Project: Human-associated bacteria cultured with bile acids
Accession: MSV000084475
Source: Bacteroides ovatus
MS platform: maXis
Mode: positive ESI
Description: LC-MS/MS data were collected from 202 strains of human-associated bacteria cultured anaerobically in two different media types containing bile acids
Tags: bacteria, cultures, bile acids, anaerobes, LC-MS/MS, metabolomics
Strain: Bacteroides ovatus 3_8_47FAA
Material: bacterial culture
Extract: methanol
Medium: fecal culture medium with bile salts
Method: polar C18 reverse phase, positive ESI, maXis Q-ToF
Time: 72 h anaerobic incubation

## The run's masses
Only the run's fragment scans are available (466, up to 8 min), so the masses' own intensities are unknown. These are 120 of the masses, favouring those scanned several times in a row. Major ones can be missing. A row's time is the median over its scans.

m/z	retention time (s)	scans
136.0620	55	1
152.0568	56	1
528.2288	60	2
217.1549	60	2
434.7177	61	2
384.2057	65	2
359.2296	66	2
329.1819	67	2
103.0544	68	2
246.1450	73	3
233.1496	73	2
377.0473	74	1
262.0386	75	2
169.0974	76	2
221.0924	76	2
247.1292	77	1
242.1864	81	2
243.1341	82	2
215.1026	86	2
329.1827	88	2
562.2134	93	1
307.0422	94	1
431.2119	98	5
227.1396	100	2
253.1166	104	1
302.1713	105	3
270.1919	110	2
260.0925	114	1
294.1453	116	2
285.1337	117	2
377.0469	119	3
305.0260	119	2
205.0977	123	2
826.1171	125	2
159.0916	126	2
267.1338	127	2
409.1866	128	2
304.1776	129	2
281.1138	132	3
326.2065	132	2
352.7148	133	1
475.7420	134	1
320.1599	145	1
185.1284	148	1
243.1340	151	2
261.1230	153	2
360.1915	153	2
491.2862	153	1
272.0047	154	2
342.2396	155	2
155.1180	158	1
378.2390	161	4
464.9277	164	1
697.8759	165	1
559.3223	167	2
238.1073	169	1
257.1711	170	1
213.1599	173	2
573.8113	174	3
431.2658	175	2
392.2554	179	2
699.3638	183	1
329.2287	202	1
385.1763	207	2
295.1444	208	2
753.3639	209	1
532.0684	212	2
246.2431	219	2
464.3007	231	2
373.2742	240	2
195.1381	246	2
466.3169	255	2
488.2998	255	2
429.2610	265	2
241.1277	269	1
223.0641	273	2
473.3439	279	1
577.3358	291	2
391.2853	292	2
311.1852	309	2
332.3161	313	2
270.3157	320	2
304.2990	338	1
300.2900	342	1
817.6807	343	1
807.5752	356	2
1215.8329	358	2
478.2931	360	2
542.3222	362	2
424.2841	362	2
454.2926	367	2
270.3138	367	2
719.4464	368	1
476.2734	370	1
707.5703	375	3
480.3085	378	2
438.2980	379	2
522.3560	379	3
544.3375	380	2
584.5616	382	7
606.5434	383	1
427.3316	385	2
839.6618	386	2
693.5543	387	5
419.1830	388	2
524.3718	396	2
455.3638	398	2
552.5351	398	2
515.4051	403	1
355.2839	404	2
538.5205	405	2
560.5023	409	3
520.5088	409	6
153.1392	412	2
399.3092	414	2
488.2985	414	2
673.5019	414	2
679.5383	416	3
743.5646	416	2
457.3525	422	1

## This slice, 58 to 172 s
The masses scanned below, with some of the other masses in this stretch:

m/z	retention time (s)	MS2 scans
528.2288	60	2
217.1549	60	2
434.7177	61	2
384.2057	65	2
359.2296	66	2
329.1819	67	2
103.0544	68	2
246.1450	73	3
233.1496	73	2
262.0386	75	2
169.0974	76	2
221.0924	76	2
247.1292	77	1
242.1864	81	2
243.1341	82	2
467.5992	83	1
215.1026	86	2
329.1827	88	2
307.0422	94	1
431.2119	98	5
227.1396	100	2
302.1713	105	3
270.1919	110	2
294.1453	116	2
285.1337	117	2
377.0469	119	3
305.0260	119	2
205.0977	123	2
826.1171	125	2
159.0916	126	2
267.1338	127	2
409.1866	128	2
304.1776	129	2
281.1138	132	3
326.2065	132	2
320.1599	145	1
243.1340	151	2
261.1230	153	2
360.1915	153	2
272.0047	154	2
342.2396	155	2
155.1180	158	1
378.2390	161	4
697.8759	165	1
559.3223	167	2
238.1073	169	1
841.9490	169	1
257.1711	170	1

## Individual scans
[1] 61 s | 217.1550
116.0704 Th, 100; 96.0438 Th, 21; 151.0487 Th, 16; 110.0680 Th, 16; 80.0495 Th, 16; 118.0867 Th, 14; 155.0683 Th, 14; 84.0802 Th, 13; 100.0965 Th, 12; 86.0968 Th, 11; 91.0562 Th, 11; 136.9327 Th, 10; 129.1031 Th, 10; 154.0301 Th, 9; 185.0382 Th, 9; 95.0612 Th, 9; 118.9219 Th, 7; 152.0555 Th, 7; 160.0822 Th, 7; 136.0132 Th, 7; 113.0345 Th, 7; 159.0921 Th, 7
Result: Ion formula probably C10H21N2O3+. (p = 0.55).
Fragment ions: 80.0495 C5H6N+; 84.0802 C5H10N+ (C5H11NO3 lost); 86.0968 C5H12N+ (C5H9NO3 lost); 95.0612 C5H7N2+; 96.0438 C5H6NO+; 113.0345 C4H5N2O2+; 116.0704 C5H10NO2+ (C5H11NO lost); 118.0867 C5H12NO2+ (C5H9NO lost); 129.1031 C6H13N2O+ (C4H8O2 lost)

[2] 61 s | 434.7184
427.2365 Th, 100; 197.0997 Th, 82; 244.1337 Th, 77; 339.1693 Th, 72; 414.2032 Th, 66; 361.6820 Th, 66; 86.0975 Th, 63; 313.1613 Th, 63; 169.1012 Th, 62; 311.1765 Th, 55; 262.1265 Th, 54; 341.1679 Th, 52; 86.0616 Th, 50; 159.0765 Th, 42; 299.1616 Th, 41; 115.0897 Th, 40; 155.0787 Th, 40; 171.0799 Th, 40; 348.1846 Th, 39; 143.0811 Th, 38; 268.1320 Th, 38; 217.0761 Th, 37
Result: Fragments with one fitting formula: 169.1012 C13H13+, 159.0765 C6H11N2O3+, 143.0811 C6H11N2O2+, 86.0975 C5H12N+. No formula scored well. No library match.

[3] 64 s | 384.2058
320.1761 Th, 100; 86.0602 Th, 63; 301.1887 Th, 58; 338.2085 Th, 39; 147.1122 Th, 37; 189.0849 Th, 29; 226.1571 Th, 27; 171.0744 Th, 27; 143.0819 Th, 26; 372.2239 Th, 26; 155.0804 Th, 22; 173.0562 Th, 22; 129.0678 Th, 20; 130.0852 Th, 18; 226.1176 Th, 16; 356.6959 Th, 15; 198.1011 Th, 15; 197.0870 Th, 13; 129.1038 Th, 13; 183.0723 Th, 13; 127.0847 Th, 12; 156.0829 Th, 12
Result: Fragments with one fitting formula: 147.1122 C6H15N2O2+, 86.0602 C4H8NO+. No formula scored well. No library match.

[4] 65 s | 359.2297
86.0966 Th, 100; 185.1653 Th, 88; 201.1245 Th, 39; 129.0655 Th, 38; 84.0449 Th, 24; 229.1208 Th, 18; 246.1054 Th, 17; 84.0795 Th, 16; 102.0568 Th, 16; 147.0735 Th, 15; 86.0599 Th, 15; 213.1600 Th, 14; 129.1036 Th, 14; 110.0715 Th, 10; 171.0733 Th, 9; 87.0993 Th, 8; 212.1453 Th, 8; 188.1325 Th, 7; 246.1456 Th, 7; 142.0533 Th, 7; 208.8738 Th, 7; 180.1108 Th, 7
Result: Ion formula probably C16H31N4O5+. (p = 0.57).
Fragment ions: 84.0449 C4H6NO+; 86.0599 C4H8NO+; 86.0966 C5H12N+; 110.0715 C5H8N3+; 129.0655 C5H9N2O2+; 185.1653 C10H21N2O+ (C6H10N2O4 lost); 201.1245 C9H17N2O3+ (C7H14N2O2 lost); 213.1600 C11H21N2O2+ (C5H10N2O3 lost); 229.1208 C13H15N3O+•; 246.1456 C10H20N3O4+ (C6H11NO lost)
Chance of each structure for C16H30N4O5 [M+H]+: Leu-Val-Gln, CC(C)CC(N)C(=O)NC(C(=O)NC(CCC(N)=O)C(=O)O)C(C)C: 0.14; Val-Leu-Gln, CC(C)CC(NC(=O)C(N)C(C)C)C(=O)NC(CCC(N)=O)C(=O)O: 0.06; Val-Ile-Gln, CCC(C)C(NC(=O)C(N)C(C)C)C(=O)NC(CCC(N)=O)C(=O)O: 0.05; not listed: 0.75

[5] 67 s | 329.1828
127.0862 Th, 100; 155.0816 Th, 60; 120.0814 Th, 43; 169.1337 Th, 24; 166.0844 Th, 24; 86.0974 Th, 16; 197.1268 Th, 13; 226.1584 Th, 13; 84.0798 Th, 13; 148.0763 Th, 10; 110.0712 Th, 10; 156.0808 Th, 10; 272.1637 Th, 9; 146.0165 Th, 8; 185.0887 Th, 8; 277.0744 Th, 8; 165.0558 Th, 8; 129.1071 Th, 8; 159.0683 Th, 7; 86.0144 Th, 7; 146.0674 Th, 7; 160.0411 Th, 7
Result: Likely formula C14H24N4O5 ([M+H]+, ion C14H25N4O5+). This scan alone may not settle the call. (p = 0.74).
Fragment ions: 86.0974 C5H12N+; 110.0712 C5H8N3+; 120.0814 C8H10N+; 127.0862 C6H11N2O+; 148.0763 C9H10NO+ (C5H15N3O4 lost); 155.0816 C7H11N2O2+ (C7H14N2O3 lost); 156.0808 C11H10N+; 165.0558 C9H9O3+ (C5H16N4O2 lost); 169.1337 C9H17N2O+ (C5H8N2O4 lost)

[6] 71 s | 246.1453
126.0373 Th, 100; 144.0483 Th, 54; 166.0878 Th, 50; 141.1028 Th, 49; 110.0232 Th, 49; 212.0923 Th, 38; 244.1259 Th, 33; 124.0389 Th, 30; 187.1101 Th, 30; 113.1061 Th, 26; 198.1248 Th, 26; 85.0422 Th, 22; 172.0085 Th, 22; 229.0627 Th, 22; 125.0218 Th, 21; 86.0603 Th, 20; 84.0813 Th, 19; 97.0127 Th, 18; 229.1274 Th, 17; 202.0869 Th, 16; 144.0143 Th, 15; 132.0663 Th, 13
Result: Composition C10H20N3O4+; not identified further. This scan alone may not settle the call. Some main peaks are unassigned, so the spectrum may be mixed.

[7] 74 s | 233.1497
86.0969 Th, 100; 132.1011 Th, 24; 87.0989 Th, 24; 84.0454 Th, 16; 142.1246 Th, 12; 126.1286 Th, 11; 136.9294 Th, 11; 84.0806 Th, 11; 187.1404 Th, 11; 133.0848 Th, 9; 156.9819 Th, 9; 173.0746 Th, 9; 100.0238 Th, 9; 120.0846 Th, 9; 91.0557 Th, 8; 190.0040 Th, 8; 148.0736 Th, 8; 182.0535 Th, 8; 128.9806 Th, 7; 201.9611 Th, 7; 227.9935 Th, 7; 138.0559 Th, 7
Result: Likely formula C10H20N2O4 ([M+H]+, ion C10H21N2O4+). (p = 0.76). Class: Carboxylic acids and derivatives.
Fragment ions: 84.0454 C4H6NO+ (C6H15NO3 lost); 84.0806 C5H10N+ (C5H11NO4 lost); 86.0969 C5H12N+ (C5H9NO4 lost); 126.1286 C8H16N+ (C2H5NO4 lost); 132.1011 C6H14NO2+ (C4H7NO2 lost); 138.0559 C7H8NO2+

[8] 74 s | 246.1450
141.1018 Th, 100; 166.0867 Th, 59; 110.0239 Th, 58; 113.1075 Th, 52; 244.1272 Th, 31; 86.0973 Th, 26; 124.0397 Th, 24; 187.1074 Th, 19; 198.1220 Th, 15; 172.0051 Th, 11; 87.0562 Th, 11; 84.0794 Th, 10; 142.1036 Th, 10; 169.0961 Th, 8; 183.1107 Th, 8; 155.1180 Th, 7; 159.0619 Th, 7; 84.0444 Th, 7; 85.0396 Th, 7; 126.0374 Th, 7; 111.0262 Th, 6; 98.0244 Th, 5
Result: Tentatively Asn-Leu, CC(C)CC(NC(=O)C(N)CC(N)=O)C(=O)O or a related isomer (C10H19N3O4, [M+H]+). (p = 0.61). Class: Carboxylic acids and derivatives.
Fragment ions: 84.0444 C4H6NO+ (C6H14N2O3 lost); 85.0396 C3H5N2O+ (C7H15NO3 lost); 86.0973 C5H12N+ (C5H8N2O4 lost); 87.0562 C3H7N2O+ (C7H13NO3 lost); 98.0244 C4H4NO2+ (C6H16N2O2 lost); 110.0239 C5H4NO2+; 113.1075 C6H13N2+ (C4H7NO4 lost); 124.0397 C6H6NO2+; 141.1018 C7H13N2O+ (C3H7NO3 lost); 155.1180 C8H15N2O+ (C2H5NO3 lost); 166.0867 C9H12NO2+; 187.1074 C8H15N2O3+ (C2H5NO lost)

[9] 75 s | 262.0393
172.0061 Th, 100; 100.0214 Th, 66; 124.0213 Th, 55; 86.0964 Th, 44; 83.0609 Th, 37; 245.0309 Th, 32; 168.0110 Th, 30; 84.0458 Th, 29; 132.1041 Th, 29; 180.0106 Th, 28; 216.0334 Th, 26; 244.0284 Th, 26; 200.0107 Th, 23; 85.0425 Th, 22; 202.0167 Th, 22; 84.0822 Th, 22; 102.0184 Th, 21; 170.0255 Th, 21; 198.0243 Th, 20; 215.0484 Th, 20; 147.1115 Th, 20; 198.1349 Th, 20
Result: Ion formula probably C9H12NO6S+. This scan alone may not settle the call.

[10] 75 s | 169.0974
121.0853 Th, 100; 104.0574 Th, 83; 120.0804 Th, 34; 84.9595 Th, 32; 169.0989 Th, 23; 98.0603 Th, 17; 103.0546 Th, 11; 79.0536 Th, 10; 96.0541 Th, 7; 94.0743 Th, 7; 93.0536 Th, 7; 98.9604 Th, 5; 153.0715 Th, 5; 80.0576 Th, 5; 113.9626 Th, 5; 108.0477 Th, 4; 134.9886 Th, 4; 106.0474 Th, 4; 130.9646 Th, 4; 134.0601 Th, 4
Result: Ion formula probably C8H13N2O2+.

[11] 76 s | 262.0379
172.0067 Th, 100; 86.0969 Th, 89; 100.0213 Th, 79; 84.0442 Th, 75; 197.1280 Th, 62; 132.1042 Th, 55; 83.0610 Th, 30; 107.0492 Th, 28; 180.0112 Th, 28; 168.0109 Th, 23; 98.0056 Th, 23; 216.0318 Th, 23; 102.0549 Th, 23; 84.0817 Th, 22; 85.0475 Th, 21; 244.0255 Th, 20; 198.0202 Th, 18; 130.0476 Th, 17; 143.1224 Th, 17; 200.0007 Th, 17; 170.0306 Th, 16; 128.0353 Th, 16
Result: Likely formula C9H11NO6S ([M+H]+, ion C9H12NO6S+). (p = 0.76).
Fragment ions: 84.0442 C4H6NO+ (C5H6O5S lost); 84.0817 C5H10N+ (C4H2O6S lost); 98.0056 C4H4NS+ (C5H8O6 lost); 100.0213 C4H6NS+ (C5H6O6 lost); 102.0549 C4H8NO2+ (C5H4O4S lost); 107.0492 C7H7O+ (C2H5NO5S lost); 128.0353 C5H6NO3+ (C4H6O3S lost); 168.0109 C7H6NO2S+ (C2H6O4 lost); 172.0067 C6H6NO3S+ (C3H6O3 lost); 180.0112 C8H6NO2S+; 200.0007 C7H6NO4S+ (C2H6O2 lost); 216.0318 C8H10NO4S+ (CH2O2 lost)

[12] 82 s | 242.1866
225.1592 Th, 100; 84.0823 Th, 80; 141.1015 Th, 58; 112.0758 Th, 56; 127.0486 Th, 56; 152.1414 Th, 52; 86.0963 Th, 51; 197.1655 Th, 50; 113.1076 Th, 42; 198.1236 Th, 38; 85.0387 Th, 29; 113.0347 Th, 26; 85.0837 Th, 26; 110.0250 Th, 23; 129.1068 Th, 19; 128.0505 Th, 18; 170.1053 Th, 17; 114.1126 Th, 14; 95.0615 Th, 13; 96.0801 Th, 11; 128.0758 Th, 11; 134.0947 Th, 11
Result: Ion formula probably C12H24N3O2+. (p = 0.67).
Fragment ions: 86.0963 C5H12N+ (C7H12N2O2 lost); 96.0801 C6H10N+ (C6H14N2O2 lost); 112.0758 C6H10NO+ (C6H14N2O lost); 113.0347 C4H5N2O2+ (C8H19N lost); 113.1076 C6H13N2+ (C6H11NO2 lost); 141.1015 C7H13N2O+ (C5H11NO lost); 197.1655 C11H21N2O+ (CH3NO lost); 198.1236 C9H16N3O2+ (C3H8 lost); 225.1592 C12H21N2O2+ (NH3 lost)

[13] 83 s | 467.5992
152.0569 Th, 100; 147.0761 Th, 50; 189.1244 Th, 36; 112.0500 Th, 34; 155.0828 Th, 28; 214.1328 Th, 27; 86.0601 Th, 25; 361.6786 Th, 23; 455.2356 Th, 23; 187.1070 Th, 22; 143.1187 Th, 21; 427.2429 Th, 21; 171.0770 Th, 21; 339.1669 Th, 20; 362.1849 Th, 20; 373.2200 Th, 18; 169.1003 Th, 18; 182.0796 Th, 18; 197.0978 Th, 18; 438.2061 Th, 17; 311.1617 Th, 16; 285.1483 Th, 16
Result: Fragments with one fitting formula: 147.0761 C5H11N2O3+, 143.1187 C7H15N2O+, 112.0500 C4H6N3O+, 86.0601 C4H8NO+. No formula scored well. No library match.

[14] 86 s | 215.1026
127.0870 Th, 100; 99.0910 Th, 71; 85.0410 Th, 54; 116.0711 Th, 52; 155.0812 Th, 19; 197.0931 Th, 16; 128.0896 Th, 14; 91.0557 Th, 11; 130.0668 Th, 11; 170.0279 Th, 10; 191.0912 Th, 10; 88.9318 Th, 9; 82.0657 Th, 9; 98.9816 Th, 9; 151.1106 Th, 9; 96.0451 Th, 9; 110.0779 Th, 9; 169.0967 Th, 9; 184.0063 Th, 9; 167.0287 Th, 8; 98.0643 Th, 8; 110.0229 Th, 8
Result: Likely formula C9H14N2O4 ([M+H]+, ion C9H15N2O4+). (p = 0.71).
Fragment ions: 82.0657 C5H8N+ (C4H7NO4 lost); 96.0451 C5H6NO+ (C4H9NO3 lost); 99.0910 C5H11N2+ (C4H4O4 lost); 110.0229 C5H4NO2+ (C4H11NO2 lost); 116.0711 C5H10NO2+ (C4H5NO2 lost); 127.0870 C6H11N2O+ (C3H4O3 lost); 155.0812 C7H11N2O2+ (C2H4O2 lost); 169.0967 C8H13N2O2+ (CH2O2 lost); 197.0931 C9H13N2O3+ (H2O lost)

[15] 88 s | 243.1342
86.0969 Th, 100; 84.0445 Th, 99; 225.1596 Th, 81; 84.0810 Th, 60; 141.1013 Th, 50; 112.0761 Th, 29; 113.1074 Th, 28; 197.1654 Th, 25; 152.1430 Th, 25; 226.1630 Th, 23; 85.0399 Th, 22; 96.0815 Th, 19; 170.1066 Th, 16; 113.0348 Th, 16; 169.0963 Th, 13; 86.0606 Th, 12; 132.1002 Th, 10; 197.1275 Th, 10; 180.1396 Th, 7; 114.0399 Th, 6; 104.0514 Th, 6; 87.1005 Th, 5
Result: Likely formula C11H18N2O4 ([M+H]+, ion C11H19N2O4+). (p = 0.88). Class: Carboxylic acids and derivatives.
Fragment ions: 84.0445 C4H6NO+ (C7H13NO3 lost); 84.0810 C5H10N+ (C6H9NO4 lost); 85.0399 C3H5N2O+ (C8H14O3 lost); 86.0606 C4H8NO+ (C7H11NO3 lost); 86.0969 C5H12N+ (C6H7NO4 lost); 96.0815 C6H10N+ (C5H9NO4 lost); 112.0761 C6H10NO+ (C5H9NO3 lost); 113.0348 C4H5N2O2+ (C7H14O2 lost); 113.1074 C6H13N2+ (C5H6O4 lost); 152.1430 C10H18N+ (CHNO4 lost); 169.0963 C8H13N2O2+ (C3H6O2 lost); 197.1275 C10H17N2O2+ (CH2O2 lost)

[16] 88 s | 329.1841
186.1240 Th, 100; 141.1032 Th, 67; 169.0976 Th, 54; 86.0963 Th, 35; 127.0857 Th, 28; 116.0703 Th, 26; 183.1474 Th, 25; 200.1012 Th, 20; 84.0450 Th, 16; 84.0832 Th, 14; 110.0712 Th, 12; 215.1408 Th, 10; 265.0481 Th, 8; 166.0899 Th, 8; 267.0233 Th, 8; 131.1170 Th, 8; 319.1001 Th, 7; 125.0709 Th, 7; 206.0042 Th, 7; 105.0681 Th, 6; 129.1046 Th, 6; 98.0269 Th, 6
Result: Fragments with one fitting formula: 141.1032 C7H13N2O+, 116.0703 C5H10NO2+, 110.0712 C5H8N3+, 86.0963 C5H12N+, 84.0450 C4H6NO+. No formula scored well. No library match.

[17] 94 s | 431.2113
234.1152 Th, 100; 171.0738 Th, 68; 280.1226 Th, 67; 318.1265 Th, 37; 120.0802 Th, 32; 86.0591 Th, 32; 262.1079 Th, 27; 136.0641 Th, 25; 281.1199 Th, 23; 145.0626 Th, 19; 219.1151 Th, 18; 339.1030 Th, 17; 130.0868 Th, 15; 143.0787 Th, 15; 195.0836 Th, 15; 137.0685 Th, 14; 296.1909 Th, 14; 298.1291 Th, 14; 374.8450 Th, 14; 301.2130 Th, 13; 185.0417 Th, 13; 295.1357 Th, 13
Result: Fragments with one fitting formula: 130.0868 C6H12NO2+, 120.0802 C8H10N+. No formula scored well. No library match.

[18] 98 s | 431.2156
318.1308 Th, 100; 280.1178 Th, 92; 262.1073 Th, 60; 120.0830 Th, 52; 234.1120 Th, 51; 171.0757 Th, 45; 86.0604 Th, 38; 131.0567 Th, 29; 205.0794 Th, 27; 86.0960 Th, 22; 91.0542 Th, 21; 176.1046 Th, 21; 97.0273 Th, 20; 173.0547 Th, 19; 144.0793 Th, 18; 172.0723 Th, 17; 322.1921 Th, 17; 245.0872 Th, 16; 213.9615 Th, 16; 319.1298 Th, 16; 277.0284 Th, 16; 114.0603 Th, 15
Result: Fragments with one fitting formula: 91.0542 C7H7+, 86.0960 C5H12N+, 86.0604 C4H8NO+. No formula scored well. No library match.

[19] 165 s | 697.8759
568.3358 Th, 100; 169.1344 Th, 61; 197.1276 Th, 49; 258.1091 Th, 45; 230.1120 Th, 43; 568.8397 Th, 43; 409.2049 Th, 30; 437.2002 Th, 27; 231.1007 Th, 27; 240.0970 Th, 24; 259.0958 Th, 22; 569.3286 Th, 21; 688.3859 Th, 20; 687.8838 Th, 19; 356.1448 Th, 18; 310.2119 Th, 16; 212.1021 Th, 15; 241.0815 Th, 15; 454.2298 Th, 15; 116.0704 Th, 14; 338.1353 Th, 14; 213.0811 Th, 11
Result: Fragments with one fitting formula: 169.1344 C9H17N2O+, 116.0704 C5H10NO2+. No formula scored well. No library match.

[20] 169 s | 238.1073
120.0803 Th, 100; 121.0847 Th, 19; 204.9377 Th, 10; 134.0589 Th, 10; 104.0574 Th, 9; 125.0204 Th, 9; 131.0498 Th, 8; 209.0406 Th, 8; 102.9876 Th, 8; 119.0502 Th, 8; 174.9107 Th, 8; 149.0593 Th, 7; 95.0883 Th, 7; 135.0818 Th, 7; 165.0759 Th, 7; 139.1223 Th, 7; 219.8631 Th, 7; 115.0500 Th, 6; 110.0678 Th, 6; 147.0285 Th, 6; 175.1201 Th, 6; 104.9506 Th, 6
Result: Likely formula C12H15NO4 ([M+H]+, ion C12H16NO4+). (p = 0.80).
Fragment ions: 119.0502 C8H7O+ (C4H9NO3 lost); 120.0803 C8H10N+ (C4H6O4 lost); 131.0498 C9H7O+ (C3H9NO3 lost); 149.0593 C9H9O2+ (C3H7NO2 lost)

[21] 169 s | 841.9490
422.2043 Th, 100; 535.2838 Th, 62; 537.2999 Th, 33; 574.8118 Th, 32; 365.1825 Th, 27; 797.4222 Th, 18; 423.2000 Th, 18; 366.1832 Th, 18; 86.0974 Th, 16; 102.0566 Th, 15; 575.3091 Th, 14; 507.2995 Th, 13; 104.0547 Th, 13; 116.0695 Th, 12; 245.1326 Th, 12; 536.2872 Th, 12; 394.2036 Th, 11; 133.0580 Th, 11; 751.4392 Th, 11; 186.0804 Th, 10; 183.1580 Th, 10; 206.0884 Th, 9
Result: Fragments with one fitting formula: 86.0974 C5H12N+. No formula scored well. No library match.

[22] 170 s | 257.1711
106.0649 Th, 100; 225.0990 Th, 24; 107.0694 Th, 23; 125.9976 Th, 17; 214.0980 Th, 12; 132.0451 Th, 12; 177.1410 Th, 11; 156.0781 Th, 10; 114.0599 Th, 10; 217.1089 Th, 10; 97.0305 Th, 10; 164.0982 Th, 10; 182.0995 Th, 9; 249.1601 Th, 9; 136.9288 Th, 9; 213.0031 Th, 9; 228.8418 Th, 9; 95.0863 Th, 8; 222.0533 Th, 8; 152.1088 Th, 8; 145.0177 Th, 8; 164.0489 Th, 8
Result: No formula scored well. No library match.

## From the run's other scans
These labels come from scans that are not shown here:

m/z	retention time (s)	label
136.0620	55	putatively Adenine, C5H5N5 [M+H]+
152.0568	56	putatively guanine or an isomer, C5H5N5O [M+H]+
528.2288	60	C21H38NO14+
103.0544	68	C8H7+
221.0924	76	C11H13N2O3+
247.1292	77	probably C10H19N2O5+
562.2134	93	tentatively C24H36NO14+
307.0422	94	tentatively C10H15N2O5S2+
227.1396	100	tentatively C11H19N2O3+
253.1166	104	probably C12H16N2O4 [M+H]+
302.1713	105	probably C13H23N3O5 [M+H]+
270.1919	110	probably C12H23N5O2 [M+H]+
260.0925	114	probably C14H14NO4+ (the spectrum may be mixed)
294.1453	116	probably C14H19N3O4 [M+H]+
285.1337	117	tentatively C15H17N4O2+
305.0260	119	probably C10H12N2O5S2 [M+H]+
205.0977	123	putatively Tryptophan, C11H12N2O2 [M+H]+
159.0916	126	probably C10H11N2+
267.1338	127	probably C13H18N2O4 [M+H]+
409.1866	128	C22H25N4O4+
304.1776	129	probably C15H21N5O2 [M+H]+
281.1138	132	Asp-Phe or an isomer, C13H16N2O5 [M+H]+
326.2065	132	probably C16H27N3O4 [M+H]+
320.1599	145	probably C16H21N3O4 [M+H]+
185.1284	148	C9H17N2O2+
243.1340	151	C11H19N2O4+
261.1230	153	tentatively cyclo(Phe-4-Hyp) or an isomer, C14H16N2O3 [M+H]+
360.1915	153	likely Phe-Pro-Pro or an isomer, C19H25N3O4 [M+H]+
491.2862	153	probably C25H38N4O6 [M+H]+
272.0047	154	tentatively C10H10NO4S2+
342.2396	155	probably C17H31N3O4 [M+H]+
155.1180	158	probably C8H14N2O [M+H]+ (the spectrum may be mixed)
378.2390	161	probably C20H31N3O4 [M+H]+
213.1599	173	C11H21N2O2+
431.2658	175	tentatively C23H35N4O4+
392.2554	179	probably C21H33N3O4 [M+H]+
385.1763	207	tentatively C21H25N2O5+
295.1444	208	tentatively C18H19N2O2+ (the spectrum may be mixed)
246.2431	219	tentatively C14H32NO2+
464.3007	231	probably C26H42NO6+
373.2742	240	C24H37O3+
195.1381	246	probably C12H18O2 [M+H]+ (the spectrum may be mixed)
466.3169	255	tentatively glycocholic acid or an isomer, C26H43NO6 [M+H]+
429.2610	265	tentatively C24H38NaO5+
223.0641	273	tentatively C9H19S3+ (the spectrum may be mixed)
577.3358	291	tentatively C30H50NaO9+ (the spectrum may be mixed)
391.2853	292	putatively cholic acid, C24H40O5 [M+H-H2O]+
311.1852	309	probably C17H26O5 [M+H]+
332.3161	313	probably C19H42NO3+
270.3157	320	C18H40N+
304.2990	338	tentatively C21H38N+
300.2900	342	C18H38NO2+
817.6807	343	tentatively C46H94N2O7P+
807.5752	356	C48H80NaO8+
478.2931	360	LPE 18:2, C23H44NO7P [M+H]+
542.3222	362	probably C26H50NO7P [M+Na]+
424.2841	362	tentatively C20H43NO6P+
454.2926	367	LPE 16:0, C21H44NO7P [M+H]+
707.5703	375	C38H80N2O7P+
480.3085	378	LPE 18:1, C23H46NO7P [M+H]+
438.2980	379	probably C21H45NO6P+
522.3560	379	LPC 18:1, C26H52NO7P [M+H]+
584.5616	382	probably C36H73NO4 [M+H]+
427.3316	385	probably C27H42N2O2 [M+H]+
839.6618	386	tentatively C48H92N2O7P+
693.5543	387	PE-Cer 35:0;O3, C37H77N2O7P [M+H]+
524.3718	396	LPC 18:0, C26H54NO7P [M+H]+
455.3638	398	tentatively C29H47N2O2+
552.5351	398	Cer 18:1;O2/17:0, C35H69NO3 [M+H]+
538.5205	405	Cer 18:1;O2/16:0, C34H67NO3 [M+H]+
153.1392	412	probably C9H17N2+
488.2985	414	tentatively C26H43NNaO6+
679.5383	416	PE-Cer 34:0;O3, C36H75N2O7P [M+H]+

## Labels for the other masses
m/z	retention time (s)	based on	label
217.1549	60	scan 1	tentatively C10H21N2O3+
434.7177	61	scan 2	unlabelled
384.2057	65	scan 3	unlabelled
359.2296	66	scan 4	tentatively C16H31N4O5+
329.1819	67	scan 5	probably C14H24N4O5 [M+H]+
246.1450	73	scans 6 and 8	tentatively Asn-Leu or an isomer, C10H19N3O4 [M+H]+
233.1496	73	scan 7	probably C10H20N2O4 [M+H]+
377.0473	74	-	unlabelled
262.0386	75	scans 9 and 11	probably C9H11NO6S [M+H]+
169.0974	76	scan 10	tentatively C8H13N2O2+
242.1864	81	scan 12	tentatively C12H24N3O2+
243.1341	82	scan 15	probably C11H18N2O4 [M+H]+
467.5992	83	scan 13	unlabelled
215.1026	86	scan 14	probably C9H14N2O4 [M+H]+
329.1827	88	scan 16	unlabelled
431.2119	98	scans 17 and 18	unlabelled
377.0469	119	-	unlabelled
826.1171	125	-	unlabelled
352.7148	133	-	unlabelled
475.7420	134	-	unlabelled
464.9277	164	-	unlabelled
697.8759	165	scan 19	unlabelled
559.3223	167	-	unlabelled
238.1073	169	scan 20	probably C12H15NO4 [M+H]+
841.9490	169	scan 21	unlabelled
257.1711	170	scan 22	unlabelled
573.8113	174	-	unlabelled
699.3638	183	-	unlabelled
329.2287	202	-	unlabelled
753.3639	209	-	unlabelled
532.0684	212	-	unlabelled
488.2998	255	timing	probably [M+Na]+ of the molecule that gives 466.3169 (tentatively glycocholic acid or an isomer)
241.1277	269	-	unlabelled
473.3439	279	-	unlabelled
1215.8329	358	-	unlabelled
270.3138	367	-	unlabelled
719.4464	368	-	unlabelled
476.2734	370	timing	probably [M+Na]+ of the molecule that gives 454.2926 (LPE 16:0)
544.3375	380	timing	probably [M+Na]+ of the molecule that gives 522.3560 (LPC 18:1)
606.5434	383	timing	probably [M+Na]+ of the molecule that gives 584.5616 (C36H73NO4)
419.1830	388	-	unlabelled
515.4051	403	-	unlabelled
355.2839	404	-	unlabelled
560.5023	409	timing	probably [M+Na]+ of the molecule that gives 538.5205 (Cer 18:1;O2/16:0)
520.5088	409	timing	probably [M+H-H2O]+ of the molecule that gives 538.5205 (Cer 18:1;O2/16:0)
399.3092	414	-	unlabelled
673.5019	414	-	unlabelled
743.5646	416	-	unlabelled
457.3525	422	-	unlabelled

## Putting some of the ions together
- At 255 s, 2 masses probably come from one molecule, tentatively glycocholic acid or an isomer (C26H43NO6): 466.3169 [M+H]+ and 488.2998 [M+Na]+.
- At 367 s, 2 masses probably come from one molecule, LPE 16:0 (C21H44NO7P): 454.2926 [M+H]+ and 476.2734 [M+Na]+.
- At 379 s, 2 masses probably come from one molecule, LPC 18:1 (C26H52NO7P): 522.3560 [M+H]+ and 544.3375 [M+Na]+.
- At 382 s, 2 masses probably come from one molecule, C36H73NO4: 584.5616 [M+H]+ and 606.5434 [M+Na]+.
- At 405 s, 3 masses probably come from one molecule, Cer 18:1;O2/16:0 (C34H67NO3): 538.5205 [M+H]+, 560.5023 [M+Na]+ and 520.5088 [M+H-H2O]+.